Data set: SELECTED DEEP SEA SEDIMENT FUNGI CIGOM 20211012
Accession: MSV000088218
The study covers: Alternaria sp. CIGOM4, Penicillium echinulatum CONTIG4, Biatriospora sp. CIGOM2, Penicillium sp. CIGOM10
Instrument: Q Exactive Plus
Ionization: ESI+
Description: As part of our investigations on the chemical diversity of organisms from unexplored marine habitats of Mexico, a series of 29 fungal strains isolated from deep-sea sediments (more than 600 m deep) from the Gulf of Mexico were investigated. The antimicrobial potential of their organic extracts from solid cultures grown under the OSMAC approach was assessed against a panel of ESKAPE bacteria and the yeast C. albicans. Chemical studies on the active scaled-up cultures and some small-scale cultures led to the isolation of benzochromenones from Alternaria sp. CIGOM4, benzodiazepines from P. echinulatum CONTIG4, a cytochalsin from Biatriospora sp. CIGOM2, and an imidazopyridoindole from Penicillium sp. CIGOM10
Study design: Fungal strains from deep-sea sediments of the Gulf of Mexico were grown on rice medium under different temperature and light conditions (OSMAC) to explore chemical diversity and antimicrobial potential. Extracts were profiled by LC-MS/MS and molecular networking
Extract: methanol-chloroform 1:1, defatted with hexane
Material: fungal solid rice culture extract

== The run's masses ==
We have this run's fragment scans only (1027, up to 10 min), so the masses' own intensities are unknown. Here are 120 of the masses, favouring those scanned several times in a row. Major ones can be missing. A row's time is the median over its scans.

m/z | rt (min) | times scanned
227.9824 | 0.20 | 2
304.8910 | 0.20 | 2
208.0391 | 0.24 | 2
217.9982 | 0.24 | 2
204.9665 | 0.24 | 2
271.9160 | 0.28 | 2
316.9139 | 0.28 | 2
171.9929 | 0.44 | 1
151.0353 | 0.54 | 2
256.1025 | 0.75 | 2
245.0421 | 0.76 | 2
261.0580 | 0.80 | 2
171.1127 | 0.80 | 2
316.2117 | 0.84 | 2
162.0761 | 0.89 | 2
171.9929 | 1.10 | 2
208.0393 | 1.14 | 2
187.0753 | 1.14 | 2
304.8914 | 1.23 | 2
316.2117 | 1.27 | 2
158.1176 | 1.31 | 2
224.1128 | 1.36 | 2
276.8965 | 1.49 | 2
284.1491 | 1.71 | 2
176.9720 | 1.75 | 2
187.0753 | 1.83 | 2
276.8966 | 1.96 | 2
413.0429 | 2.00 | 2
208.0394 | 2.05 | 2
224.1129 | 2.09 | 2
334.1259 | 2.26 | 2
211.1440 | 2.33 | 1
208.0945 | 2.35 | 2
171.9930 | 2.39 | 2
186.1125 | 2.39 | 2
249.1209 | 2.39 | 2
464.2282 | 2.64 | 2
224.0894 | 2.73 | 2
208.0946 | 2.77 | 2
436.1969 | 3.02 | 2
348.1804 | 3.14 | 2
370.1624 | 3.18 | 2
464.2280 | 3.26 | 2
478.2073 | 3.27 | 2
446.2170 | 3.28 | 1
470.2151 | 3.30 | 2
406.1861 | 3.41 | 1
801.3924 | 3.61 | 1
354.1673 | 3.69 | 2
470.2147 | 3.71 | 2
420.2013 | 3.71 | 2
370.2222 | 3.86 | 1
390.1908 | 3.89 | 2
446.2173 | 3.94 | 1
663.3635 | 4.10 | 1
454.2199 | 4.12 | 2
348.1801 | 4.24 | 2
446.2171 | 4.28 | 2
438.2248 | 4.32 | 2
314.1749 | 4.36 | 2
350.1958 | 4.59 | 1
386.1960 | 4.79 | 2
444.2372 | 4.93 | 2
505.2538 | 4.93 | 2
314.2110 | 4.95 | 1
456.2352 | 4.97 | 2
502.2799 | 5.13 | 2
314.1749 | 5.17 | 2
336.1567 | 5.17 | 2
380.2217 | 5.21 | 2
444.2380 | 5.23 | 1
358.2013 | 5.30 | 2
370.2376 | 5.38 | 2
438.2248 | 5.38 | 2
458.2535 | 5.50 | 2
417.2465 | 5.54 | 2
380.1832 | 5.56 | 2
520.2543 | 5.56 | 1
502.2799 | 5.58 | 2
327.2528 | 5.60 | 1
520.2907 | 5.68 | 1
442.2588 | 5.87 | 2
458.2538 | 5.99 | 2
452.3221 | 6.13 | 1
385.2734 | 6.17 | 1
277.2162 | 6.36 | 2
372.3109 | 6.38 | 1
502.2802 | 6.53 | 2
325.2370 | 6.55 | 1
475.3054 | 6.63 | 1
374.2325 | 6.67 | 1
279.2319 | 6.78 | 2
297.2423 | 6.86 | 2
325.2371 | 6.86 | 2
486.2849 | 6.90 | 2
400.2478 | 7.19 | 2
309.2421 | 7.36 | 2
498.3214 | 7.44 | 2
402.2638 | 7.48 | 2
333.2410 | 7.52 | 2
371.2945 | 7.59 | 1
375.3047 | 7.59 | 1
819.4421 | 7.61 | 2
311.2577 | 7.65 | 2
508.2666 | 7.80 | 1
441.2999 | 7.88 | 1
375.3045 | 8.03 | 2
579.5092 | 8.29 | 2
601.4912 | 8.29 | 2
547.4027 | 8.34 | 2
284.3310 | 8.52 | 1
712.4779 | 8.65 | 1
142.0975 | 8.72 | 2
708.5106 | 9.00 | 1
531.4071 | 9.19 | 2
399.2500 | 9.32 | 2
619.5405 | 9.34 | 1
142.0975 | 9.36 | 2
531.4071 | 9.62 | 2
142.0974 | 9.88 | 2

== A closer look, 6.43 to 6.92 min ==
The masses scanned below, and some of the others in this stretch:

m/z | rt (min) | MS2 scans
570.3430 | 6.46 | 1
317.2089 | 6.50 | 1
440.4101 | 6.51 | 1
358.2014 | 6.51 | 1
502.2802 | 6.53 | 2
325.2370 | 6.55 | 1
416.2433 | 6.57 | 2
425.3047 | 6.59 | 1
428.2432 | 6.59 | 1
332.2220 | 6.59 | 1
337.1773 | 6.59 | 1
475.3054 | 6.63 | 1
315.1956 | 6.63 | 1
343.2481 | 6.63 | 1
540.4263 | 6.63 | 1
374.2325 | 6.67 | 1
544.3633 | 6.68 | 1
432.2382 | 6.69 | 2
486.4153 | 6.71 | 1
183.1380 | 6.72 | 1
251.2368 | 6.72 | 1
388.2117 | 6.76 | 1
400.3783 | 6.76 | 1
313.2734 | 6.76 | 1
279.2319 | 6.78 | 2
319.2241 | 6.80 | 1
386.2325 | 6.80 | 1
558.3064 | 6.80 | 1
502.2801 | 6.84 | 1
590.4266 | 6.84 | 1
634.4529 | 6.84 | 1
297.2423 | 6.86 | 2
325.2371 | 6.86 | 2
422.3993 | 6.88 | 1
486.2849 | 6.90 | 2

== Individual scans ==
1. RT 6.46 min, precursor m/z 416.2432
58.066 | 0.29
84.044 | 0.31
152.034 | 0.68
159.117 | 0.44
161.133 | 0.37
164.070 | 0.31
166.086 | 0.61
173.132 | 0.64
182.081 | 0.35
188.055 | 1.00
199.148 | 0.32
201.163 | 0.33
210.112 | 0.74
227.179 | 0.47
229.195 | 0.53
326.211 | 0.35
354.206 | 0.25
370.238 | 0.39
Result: Likely formula C24H33NO5 ([M+H]+, ion C24H34NO5+). (p = 0.95).
Fragment ions: 370.238 C23H32NO3+ (loss of CH2O2); 354.206 C22H28NO3+ (loss of C2H6O2); 326.211 C21H28NO2+ (loss of C3H6O3); 229.195 C17H25+ (loss of C7H9NO5); 227.179 C17H23+ (loss of C7H11NO5); 210.112 C11H16NO3+; 201.163 C15H21+; 199.148 C15H19+; 188.055 C7H10NO5+; 182.081 C9H12NO3+; 166.086 C9H12NO2+; 164.070 C9H10NO2+; 152.034 C7H6NO3+; 84.044 C4H6NO+; 58.066 C3H8N+

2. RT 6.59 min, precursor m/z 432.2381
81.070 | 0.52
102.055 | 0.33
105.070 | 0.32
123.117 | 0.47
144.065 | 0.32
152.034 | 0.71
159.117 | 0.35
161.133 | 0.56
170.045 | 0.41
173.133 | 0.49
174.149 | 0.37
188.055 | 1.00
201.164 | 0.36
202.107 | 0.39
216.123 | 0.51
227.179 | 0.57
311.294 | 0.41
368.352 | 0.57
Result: Likely formula C24H33NO6 ([M+H]+, ion C24H34NO6+). (p = 0.94).
Fragment ions: 227.179 C17H23+; 216.123 C10H18NO4+; 202.107 C9H16NO4+; 201.164 C15H21+; 188.055 C7H10NO5+; 174.149 C9H20NO2+; 170.045 C7H8NO4+; 152.034 C7H6NO3+; 144.065 C6H10NO3+; 123.117 C9H15+; 105.070 C8H9+; 102.055 C4H8NO2+; 81.070 C6H9+

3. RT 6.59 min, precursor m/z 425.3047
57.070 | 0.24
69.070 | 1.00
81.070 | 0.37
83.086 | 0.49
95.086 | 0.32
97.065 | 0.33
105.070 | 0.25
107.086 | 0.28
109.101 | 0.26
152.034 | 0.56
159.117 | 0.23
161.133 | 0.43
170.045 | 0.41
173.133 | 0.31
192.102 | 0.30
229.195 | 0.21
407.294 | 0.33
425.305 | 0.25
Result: Best ion formula, uncertain: C28H41O3+. (p = 0.84).
Fragment ions: 425.305 C28H41O3+ (precursor); 407.294 C28H39O2+ (loss of H2O); 229.195 C17H25+ (loss of C11H16O3); 109.101 C8H13+; 107.086 C8H11+; 105.070 C8H9+; 97.065 C6H9O+; 95.086 C7H11+; 83.086 C6H11+; 81.070 C6H9+; 69.070 C5H9+; 57.070 C4H9+

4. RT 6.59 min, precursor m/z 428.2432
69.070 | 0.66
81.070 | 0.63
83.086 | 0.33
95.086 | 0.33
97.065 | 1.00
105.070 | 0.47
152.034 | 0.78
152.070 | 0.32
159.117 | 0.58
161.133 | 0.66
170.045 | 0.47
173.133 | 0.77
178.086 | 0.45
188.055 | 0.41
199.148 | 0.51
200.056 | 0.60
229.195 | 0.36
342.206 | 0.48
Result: Best ion formula, uncertain: C25H34NO5+. (p = 0.81).
Fragment ions: 342.206 C21H28NO3+ (loss of C4H6O2); 229.195 C17H25+ (loss of C8H9NO5); 200.056 C8H10NO5+; 199.148 C15H19+; 188.055 C7H10NO5+; 178.086 C10H12NO2+; 170.045 C7H8NO4+; 152.070 C8H10NO2+; 152.034 C7H6NO3+; 105.070 C8H9+; 97.065 C6H9O+; 95.086 C7H11+; 83.086 C6H11+; 81.070 C6H9+; 69.070 C5H9+

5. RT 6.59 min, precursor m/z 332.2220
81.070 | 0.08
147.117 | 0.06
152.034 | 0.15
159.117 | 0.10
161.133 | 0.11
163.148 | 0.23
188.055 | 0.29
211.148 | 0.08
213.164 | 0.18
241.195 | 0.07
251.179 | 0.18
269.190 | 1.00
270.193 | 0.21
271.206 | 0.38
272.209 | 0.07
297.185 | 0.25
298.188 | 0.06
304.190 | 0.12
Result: Likely formula C20H26O3 ([M+NH4]+, ion C20H30NO3+). (p = 0.93).
Fragment ions: 304.190 C18H26NO3+ (loss of C2H4); 297.185 C20H25O2+ (loss of H2O + NH3); 271.206 C19H27O+ (loss of CH3NO2); 269.190 C19H25O+ (loss of CH5NO2); 251.179 C19H23+; 241.195 C18H25+ (loss of C2H5NO3); 213.164 C16H21+ (loss of C4H9NO3); 211.148 C16H19+ (loss of C4H11NO3); 163.148 C12H19+ (loss of C8H11NO3); 152.034 C7H6NO3+ (loss of C13H24); 147.117 C11H15+ (loss of C9H15NO3); 81.070 C6H9+
Candidates for C20H26O3 [M+NH4]+, with the chance of each: Momilactone A, C=CC1(C)CCC2C(=CC3OC(=O)C4(C)C(=O)CCC2(C)C34)C1: 0.26; other: 0.74

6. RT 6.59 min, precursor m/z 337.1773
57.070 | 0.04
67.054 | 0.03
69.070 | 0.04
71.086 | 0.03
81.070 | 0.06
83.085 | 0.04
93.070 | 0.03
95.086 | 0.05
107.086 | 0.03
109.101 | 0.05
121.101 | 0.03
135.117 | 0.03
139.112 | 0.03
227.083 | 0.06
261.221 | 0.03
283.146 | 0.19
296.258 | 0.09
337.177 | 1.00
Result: Appears at about the same time as scan 5, and the two masses fit one molecule, C20H26O3, as [M+NH4]+ there and [M+Na]+ here. That would make the ion C20H26NaO3+.
Fragment ions: 337.177 C20H26NaO3+ (precursor); 139.112 C9H15O+ (loss of C11H11NaO2); 135.117 C10H15+; 121.101 C9H13+; 109.101 C8H13+; 107.086 C8H11+; 95.086 C7H11+; 93.070 C7H9+; 83.085 C6H11+; 81.070 C6H9+; 71.086 C5H11+; 69.070 C5H9+; 67.054 C5H7+; 57.070 C4H9+

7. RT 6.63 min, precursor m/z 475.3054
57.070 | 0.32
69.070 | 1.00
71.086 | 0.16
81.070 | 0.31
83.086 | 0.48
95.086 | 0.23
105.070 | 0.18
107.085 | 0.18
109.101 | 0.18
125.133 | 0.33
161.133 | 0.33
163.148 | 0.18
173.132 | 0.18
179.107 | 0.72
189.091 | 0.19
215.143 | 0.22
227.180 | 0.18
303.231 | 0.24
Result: The ion is best explained as C28H43O6+.
Fragment ions: 303.231 C20H31O2+ (loss of C8H12O4); 227.180 C17H23+; 215.143 C15H19O+; 189.091 C12H13O2+; 179.107 C11H15O2+; 163.148 C12H19+; 125.133 C9H17+; 109.101 C8H13+; 107.085 C8H11+; 105.070 C8H9+; 95.086 C7H11+; 83.086 C6H11+; 81.070 C6H9+; 71.086 C5H11+; 69.070 C5H9+; 57.070 C4H9+

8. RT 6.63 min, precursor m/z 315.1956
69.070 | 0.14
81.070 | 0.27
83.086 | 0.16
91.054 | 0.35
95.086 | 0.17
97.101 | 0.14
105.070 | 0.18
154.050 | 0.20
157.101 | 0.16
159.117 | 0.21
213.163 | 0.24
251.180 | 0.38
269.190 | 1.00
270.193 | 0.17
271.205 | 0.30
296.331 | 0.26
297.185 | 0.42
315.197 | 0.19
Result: Elutes with scan 5, and the two masses fit one molecule, C20H26O3, as [M+NH4]+ there and [M+H]+ here. That would make the ion C20H27O3+.
Fragment ions: 315.197 C20H27O3+ (precursor); 297.185 C20H25O2+ (loss of H2O); 271.205 C19H27O+ (loss of CO2); 269.190 C19H25O+ (loss of CH2O2); 251.180 C19H23+ (loss of CH2O2 + H2O); 213.163 C16H21+ (loss of C4H6O3); 157.101 C12H13+ (loss of C8H14O3); 105.070 C8H9+; 97.101 C7H13+; 95.086 C7H11+; 91.054 C7H7+; 83.086 C6H11+; 81.070 C6H9+; 69.070 C5H9+

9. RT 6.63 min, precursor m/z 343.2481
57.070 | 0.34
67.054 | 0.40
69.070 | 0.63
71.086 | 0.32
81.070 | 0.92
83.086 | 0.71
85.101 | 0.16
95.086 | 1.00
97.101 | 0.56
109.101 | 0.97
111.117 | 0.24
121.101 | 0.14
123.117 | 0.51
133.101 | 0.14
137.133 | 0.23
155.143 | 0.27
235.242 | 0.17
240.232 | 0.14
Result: Ion formula C19H35O5+; adduct and structure open. (p = 0.95).
Fragment ions: 235.242 C17H31+ (loss of C2H4O5); 155.143 C10H19O+ (loss of C9H16O4); 137.133 C10H17+; 133.101 C10H13+; 123.117 C9H15+; 121.101 C9H13+; 111.117 C8H15+; 109.101 C8H13+; 97.101 C7H13+; 95.086 C7H11+; 85.101 C6H13+; 83.086 C6H11+; 81.070 C6H9+; 71.086 C5H11+; 69.070 C5H9+; 67.054 C5H7+; 57.070 C4H9+

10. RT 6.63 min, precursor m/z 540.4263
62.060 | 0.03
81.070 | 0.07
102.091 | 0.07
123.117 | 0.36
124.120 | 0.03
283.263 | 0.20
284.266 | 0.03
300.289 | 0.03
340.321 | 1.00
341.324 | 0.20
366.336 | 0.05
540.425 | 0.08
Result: Likely formula C31H57NO6 ([M+H]+, ion C31H58NO6+). (p = 0.81). Likely class: Fatty Acyls.
Fragment ions: 540.425 C31H58NO6+ (precursor); 366.336 C23H44NO2+ (loss of C8H14O4); 340.321 C21H42NO2+; 283.263 C18H35O2+; 123.117 C9H15+; 102.091 C5H12NO+; 81.070 C6H9+
Candidates for C31H57NO6 [M+H]+, with the chance of each: CCCCCCCCCCCCCCCC(=O)OCCN1C(C)(C)CC(OC(=O)CCC(=O)O)CC1(C)C (in silico): 0.23; other: 0.77

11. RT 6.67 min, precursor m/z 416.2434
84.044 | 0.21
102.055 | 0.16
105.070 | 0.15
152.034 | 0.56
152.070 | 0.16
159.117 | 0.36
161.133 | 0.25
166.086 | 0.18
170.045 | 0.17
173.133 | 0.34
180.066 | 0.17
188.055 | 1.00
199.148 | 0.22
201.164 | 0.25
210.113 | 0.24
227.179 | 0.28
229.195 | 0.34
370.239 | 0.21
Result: Likely formula C24H33NO5 ([M+H]+, ion C24H34NO5+). (p = 0.96).
Fragment ions: 370.239 C23H32NO3+ (loss of CH2O2); 229.195 C17H25+ (loss of C7H9NO5); 227.179 C17H23+ (loss of C7H11NO5); 210.113 C11H16NO3+; 201.164 C15H21+; 199.148 C15H19+; 188.055 C7H10NO5+; 180.066 C9H10NO3+; 170.045 C7H8NO4+; 166.086 C9H12NO2+; 152.070 C8H10NO2+; 152.034 C7H6NO3+; 105.070 C8H9+; 102.055 C4H8NO2+; 84.044 C4H6NO+

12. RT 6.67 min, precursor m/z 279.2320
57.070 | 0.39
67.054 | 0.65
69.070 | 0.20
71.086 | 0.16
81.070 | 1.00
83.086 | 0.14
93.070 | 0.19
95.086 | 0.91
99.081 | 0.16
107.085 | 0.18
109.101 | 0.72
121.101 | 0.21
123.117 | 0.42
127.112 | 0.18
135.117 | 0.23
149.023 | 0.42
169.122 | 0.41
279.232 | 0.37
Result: Ion formula C18H31O2+; adduct and structure open. (p = 1.00).
Fragment ions: 279.232 C18H31O2+ (precursor); 169.122 C10H17O2+ (loss of C8H14); 135.117 C10H15+ (loss of C8H16O2); 127.112 C8H15O+ (loss of C10H16O); 123.117 C9H15+ (loss of C9H16O2); 121.101 C9H13+ (loss of C9H18O2); 109.101 C8H13+ (loss of C10H18O2); 107.085 C8H11+ (loss of C10H20O2); 99.081 C6H11O+ (loss of C12H20O); 95.086 C7H11+ (loss of C11H20O2); 93.070 C7H9+ (loss of C11H22O2); 83.086 C6H11+ (loss of C12H20O2); 81.070 C6H9+ (loss of C12H22O2); 71.086 C5H11+; 69.070 C5H9+; 67.054 C5H7+; 57.070 C4H9+

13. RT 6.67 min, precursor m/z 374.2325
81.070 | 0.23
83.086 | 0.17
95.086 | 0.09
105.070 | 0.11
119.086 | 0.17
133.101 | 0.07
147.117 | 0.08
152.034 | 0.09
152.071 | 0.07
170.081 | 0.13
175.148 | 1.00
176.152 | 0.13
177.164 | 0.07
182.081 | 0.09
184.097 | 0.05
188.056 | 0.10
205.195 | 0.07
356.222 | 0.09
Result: [M+H]+ of C22H31NO4. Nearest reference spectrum Equisetin, CC=CC1C=CC2CC(C)CCC2C1(C)C(O)=C1C(=O)C(CO)N(C)C1=O; the fit is partial, so an isomer is as likely.
Fragment ions: 356.222 C22H30NO3+ (loss of H2O); 205.195 C15H25+ (loss of C7H7NO4); 184.097 C9H14NO3+ (loss of C13H18O); 182.081 C9H12NO3+ (loss of C13H20O); 177.164 C13H21+ (loss of C9H11NO4); 175.148 C13H19+ (loss of C9H13NO4); 170.081 C8H12NO3+; 152.071 C8H10NO2+; 152.034 C7H6NO3+; 147.117 C11H15+; 133.101 C10H13+; 119.086 C9H11+; 105.070 C8H9+; 95.086 C7H11+; 83.086 C6H11+; 81.070 C6H9+

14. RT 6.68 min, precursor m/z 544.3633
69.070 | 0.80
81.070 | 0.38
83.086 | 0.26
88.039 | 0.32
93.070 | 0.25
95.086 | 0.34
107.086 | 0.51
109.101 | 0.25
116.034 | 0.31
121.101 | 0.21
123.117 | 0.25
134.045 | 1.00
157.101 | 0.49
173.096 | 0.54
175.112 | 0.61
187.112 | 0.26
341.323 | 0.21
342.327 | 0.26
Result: Ion formula C32H50NO6+; adduct and structure open. (p = 0.91).
Fragment ions: 342.327 C25H42+•; 187.112 C13H15O+; 175.112 C12H15O+; 173.096 C12H13O+; 157.101 C12H13+; 134.045 C4H8NO4+; 123.117 C9H15+; 121.101 C9H13+; 116.034 C4H6NO3+; 109.101 C8H13+; 107.086 C8H11+; 95.086 C7H11+; 93.070 C7H9+; 88.039 C3H6NO2+; 83.086 C6H11+; 81.070 C6H9+; 69.070 C5H9+

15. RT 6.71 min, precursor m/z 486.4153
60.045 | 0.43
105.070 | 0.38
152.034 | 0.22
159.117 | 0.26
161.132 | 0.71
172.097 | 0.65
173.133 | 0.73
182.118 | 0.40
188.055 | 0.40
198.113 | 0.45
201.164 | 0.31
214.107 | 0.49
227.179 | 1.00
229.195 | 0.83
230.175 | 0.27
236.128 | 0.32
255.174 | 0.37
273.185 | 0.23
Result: Level 4: C28H56NO5+.
Fragment ions: 255.174 C18H23O+; 230.175 C12H24NO3+; 229.195 C17H25+; 227.179 C17H23+; 214.107 C10H16NO4+; 201.164 C15H21+; 198.113 C10H16NO3+; 182.118 C10H16NO2+; 172.097 C8H14NO3+; 105.070 C8H9+

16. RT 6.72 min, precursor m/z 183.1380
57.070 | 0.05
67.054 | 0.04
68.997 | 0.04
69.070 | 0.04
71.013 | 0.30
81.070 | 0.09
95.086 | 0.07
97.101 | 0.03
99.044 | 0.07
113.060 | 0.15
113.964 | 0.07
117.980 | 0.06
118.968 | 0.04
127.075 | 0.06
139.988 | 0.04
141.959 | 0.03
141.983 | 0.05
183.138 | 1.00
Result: Ion formula C11H19O2+; adduct and structure open. Possibly formed in the source. (p = 1.00).
Fragment ions: 183.138 C11H19O2+ (precursor); 127.075 C7H11O2+ (loss of C4H8); 113.060 C6H9O2+ (loss of C5H10); 99.044 C5H7O2+ (loss of C6H12); 97.101 C7H13+ (loss of C4H6O2); 95.086 C7H11+ (loss of C4H8O2); 81.070 C6H9+ (loss of C5H10O2); 71.013 C3H3O2+ (loss of C8H16); 69.070 C5H9+ (loss of C6H10O2); 68.997 C3HO2+ (loss of C8H18); 67.054 C5H7+ (loss of C6H12O2); 57.070 C4H9+ (loss of C7H10O2)

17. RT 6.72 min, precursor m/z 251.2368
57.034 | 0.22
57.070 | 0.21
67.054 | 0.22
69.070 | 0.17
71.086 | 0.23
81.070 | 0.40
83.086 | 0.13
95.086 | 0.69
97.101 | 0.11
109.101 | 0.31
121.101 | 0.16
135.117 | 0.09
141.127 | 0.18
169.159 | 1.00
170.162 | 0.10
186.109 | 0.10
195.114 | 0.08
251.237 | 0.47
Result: Ion formula C17H31O+; adduct and structure open. (p = 1.00).
Fragment ions: 251.237 C17H31O+ (precursor); 169.159 C11H21O+ (loss of C6H10); 141.127 C9H17O+ (loss of C8H14); 135.117 C10H15+ (loss of C7H16O); 121.101 C9H13+ (loss of C8H18O); 109.101 C8H13+ (loss of C9H18O); 97.101 C7H13+ (loss of C10H18O); 95.086 C7H11+ (loss of C10H20O); 83.086 C6H11+ (loss of C11H20O); 81.070 C6H9+ (loss of C11H22O); 71.086 C5H11+ (loss of C12H20O); 69.070 C5H9+ (loss of C12H22O); 67.054 C5H7+ (loss of C12H24O); 57.070 C4H9+ (loss of C13H22O); 57.034 C3H5O+ (loss of C14H26)

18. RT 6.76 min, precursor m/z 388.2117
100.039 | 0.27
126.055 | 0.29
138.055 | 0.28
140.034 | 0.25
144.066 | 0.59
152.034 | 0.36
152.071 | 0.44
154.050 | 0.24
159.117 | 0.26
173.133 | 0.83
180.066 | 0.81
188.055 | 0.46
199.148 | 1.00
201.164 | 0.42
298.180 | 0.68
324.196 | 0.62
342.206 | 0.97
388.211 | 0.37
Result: Ion formula C22H30NO5+; adduct and structure open. (p = 1.00).
Fragment ions: 388.211 C22H30NO5+ (precursor); 342.206 C21H28NO3+ (loss of CH2O2); 324.196 C21H26NO2+ (loss of CH2O2 + H2O); 298.180 C19H24NO2+ (loss of C3H6O3); 201.164 C15H21+ (loss of C7H9NO5); 199.148 C15H19+ (loss of C7H11NO5); 188.055 C7H10NO5+; 180.066 C9H10NO3+; 154.050 C7H8NO3+; 152.071 C8H10NO2+; 152.034 C7H6NO3+; 144.066 C6H10NO3+; 140.034 C6H6NO3+; 138.055 C7H8NO2+; 126.055 C6H8NO2+; 100.039 C4H6NO2+

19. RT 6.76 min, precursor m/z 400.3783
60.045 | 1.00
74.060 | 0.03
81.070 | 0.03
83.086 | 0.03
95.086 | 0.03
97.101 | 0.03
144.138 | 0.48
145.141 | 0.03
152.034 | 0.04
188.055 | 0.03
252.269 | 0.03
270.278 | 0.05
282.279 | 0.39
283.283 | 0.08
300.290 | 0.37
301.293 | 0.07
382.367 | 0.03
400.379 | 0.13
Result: Likely formula C24H49NO3 ([M+H]+, ion C24H50NO3+). (p = 0.79).
Fragment ions: 400.379 C24H50NO3+ (precursor); 300.290 C18H38NO2+ (loss of C6H12O); 282.279 C18H36NO+ (loss of C6H14O2); 270.278 C17H36NO+ (loss of C7H14O2); 144.138 C8H18NO+; 60.045 C2H6NO+

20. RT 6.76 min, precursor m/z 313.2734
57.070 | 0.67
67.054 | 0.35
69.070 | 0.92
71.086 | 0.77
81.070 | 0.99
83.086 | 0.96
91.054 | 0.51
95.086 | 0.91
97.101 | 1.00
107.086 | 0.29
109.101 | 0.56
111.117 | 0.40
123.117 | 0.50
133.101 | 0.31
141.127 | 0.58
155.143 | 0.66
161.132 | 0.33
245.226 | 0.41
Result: Ion formula C19H37O3+; adduct and structure open. (p = 1.00). Likely class: Fatty Acyls.
Fragment ions: 245.226 C18H29+; 155.143 C10H19O+ (loss of C9H18O2); 141.127 C9H17O+ (loss of C10H20O2); 133.101 C10H13+; 123.117 C9H15+ (loss of C10H22O3); 111.117 C8H15+; 109.101 C8H13+; 107.086 C8H11+; 97.101 C7H13+; 95.086 C7H11+; 91.054 C7H7+; 83.086 C6H11+; 81.070 C6H9+; 71.086 C5H11+; 69.070 C5H9+; 67.054 C5H7+; 57.070 C4H9+

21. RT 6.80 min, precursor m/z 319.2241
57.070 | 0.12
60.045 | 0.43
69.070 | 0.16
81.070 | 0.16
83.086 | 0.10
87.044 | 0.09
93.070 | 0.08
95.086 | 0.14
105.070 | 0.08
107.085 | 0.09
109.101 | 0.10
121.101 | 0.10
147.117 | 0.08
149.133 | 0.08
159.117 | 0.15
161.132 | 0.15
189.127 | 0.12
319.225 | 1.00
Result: Ion formula C18H32NaO3+; adduct and structure open. This ion alone may not settle the call. (p = 0.98).
Fragment ions: 319.225 C18H32NaO3+ (precursor); 149.133 C11H17+ (loss of C7H15NaO3); 147.117 C11H15+; 121.101 C9H13+ (loss of C9H19NaO3); 109.101 C8H13+; 107.085 C8H11+; 105.070 C8H9+; 95.086 C7H11+; 93.070 C7H9+; 87.044 C4H7O2+; 83.086 C6H11+; 81.070 C6H9+; 69.070 C5H9+; 57.070 C4H9+

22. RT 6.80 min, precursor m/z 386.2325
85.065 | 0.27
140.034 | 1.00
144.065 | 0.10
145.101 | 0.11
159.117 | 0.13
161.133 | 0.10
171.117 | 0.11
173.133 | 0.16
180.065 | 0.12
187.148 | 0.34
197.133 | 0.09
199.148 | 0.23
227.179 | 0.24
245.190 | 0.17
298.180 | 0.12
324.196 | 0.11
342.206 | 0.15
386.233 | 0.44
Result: Best ion formula, uncertain: C23H32NO4+. (p = 0.67).
Fragment ions: 386.233 C23H32NO4+ (precursor); 342.206 C21H28NO3+ (loss of C2H4O); 324.196 C21H26NO2+ (loss of C2H6O2); 298.180 C19H24NO2+ (loss of C4H8O2); 245.190 C17H25O+ (loss of C6H7NO3); 227.179 C17H23+ (loss of C6H9NO4); 199.148 C15H19+ (loss of C8H13NO4); 197.133 C15H17+ (loss of C8H15NO4); 187.148 C14H19+ (loss of C9H13NO4); 180.065 C9H10NO3+; 171.117 C13H15+; 145.101 C11H13+; 144.065 C6H10NO3+; 140.034 C6H6NO3+; 85.065 C5H9O+

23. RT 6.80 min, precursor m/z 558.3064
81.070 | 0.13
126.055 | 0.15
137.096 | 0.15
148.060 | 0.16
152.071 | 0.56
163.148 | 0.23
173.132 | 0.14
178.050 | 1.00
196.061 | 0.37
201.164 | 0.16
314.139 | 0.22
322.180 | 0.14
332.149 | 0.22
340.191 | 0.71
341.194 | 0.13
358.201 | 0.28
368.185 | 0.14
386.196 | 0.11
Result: Best ion formula, uncertain: C31H44NO8+. (p = 0.63).
Fragment ions: 386.196 C22H28NO5+ (loss of C9H16O3); 368.185 C22H26NO4+ (loss of C9H18O4); 358.201 C21H28NO4+; 340.191 C21H26NO3+; 332.149 C18H22NO5+; 322.180 C21H24NO2+; 314.139 C18H20NO4+; 201.164 C15H21+; 196.061 C9H10NO4+; 178.050 C9H8NO3+; 163.148 C12H19+; 152.071 C8H10NO2+; 148.060 C5H10NO4+; 137.096 C9H13O+; 126.055 C6H8NO2+; 81.070 C6H9+

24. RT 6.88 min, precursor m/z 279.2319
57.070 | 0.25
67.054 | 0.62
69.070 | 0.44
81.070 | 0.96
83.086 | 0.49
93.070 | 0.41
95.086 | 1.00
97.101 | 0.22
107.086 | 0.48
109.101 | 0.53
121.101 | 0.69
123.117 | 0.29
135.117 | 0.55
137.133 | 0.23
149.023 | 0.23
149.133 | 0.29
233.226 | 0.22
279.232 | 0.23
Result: Ion formula C18H31O2+; adduct and structure open. (p = 1.00).
Fragment ions: 279.232 C18H31O2+ (precursor); 233.226 C17H29+ (loss of CH2O2); 149.133 C11H17+ (loss of C7H14O2); 137.133 C10H17+ (loss of C8H14O2); 135.117 C10H15+ (loss of C8H16O2); 123.117 C9H15+ (loss of C9H16O2); 121.101 C9H13+ (loss of C9H18O2); 109.101 C8H13+ (loss of C10H18O2); 107.086 C8H11+ (loss of C10H20O2); 97.101 C7H13+ (loss of C11H18O2); 95.086 C7H11+ (loss of C11H20O2); 93.070 C7H9+ (loss of C11H22O2); 83.086 C6H11+ (loss of C12H20O2); 81.070 C6H9+ (loss of C12H22O2); 69.070 C5H9+; 67.054 C5H7+; 57.070 C4H9+

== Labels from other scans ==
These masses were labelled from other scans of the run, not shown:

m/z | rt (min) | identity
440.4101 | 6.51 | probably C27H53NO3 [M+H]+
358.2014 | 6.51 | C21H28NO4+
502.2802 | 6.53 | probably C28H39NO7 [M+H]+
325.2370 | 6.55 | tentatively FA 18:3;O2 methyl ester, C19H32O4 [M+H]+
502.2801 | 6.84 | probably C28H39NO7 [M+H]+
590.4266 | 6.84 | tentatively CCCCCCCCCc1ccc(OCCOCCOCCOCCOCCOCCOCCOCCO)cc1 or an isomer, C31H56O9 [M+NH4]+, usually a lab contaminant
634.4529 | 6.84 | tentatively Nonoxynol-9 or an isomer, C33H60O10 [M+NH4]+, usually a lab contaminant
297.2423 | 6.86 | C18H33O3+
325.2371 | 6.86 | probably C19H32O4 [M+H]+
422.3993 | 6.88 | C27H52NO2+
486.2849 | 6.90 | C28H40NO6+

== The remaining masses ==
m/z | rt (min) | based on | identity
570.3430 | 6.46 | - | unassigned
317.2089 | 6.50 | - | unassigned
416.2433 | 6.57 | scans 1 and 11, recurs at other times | probably C24H33NO5 [M+H]+ (perhaps background, or a peak's tail)
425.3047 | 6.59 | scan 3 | tentatively C28H41O3+
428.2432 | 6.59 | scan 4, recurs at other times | tentatively C25H34NO5+ (perhaps background, or a peak's tail)
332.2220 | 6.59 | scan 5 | probably C20H26O3 [M+NH4]+
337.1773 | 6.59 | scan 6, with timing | probably [M+Na]+ of the molecule that gives 332.2220 (C20H26O3)
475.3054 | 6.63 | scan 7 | C28H43O6+
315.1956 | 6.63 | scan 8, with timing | probably [M+H]+ of the molecule that gives 332.2220 (C20H26O3)
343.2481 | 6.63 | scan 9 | C19H35O5+
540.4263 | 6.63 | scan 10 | probably C31H57NO6 [M+H]+
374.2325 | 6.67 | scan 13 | tentatively Equisetin or an isomer, C22H31NO4 [M+H]+
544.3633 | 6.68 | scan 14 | C32H50NO6+
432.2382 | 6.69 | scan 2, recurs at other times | probably C24H33NO6 [M+H]+ (perhaps background, or a peak's tail)
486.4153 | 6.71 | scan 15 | C28H56NO5+
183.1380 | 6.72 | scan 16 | C11H19O2+
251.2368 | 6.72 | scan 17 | C17H31O+
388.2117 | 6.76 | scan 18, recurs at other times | C22H30NO5+ (perhaps background, or a peak's tail)
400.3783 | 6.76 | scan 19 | probably C24H49NO3 [M+H]+
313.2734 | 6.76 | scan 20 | C19H37O3+
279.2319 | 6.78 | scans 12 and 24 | C18H31O2+
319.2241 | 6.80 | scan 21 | probably C18H32NaO3+
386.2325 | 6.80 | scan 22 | tentatively C23H32NO4+
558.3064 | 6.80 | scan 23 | tentatively C31H44NO8+

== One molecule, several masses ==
- At 6.59 min, 3 masses probably come from one molecule, C20H26O3: 332.2220 [M+NH4]+, 315.1956 [M+H]+ and 337.1773 [M+Na]+.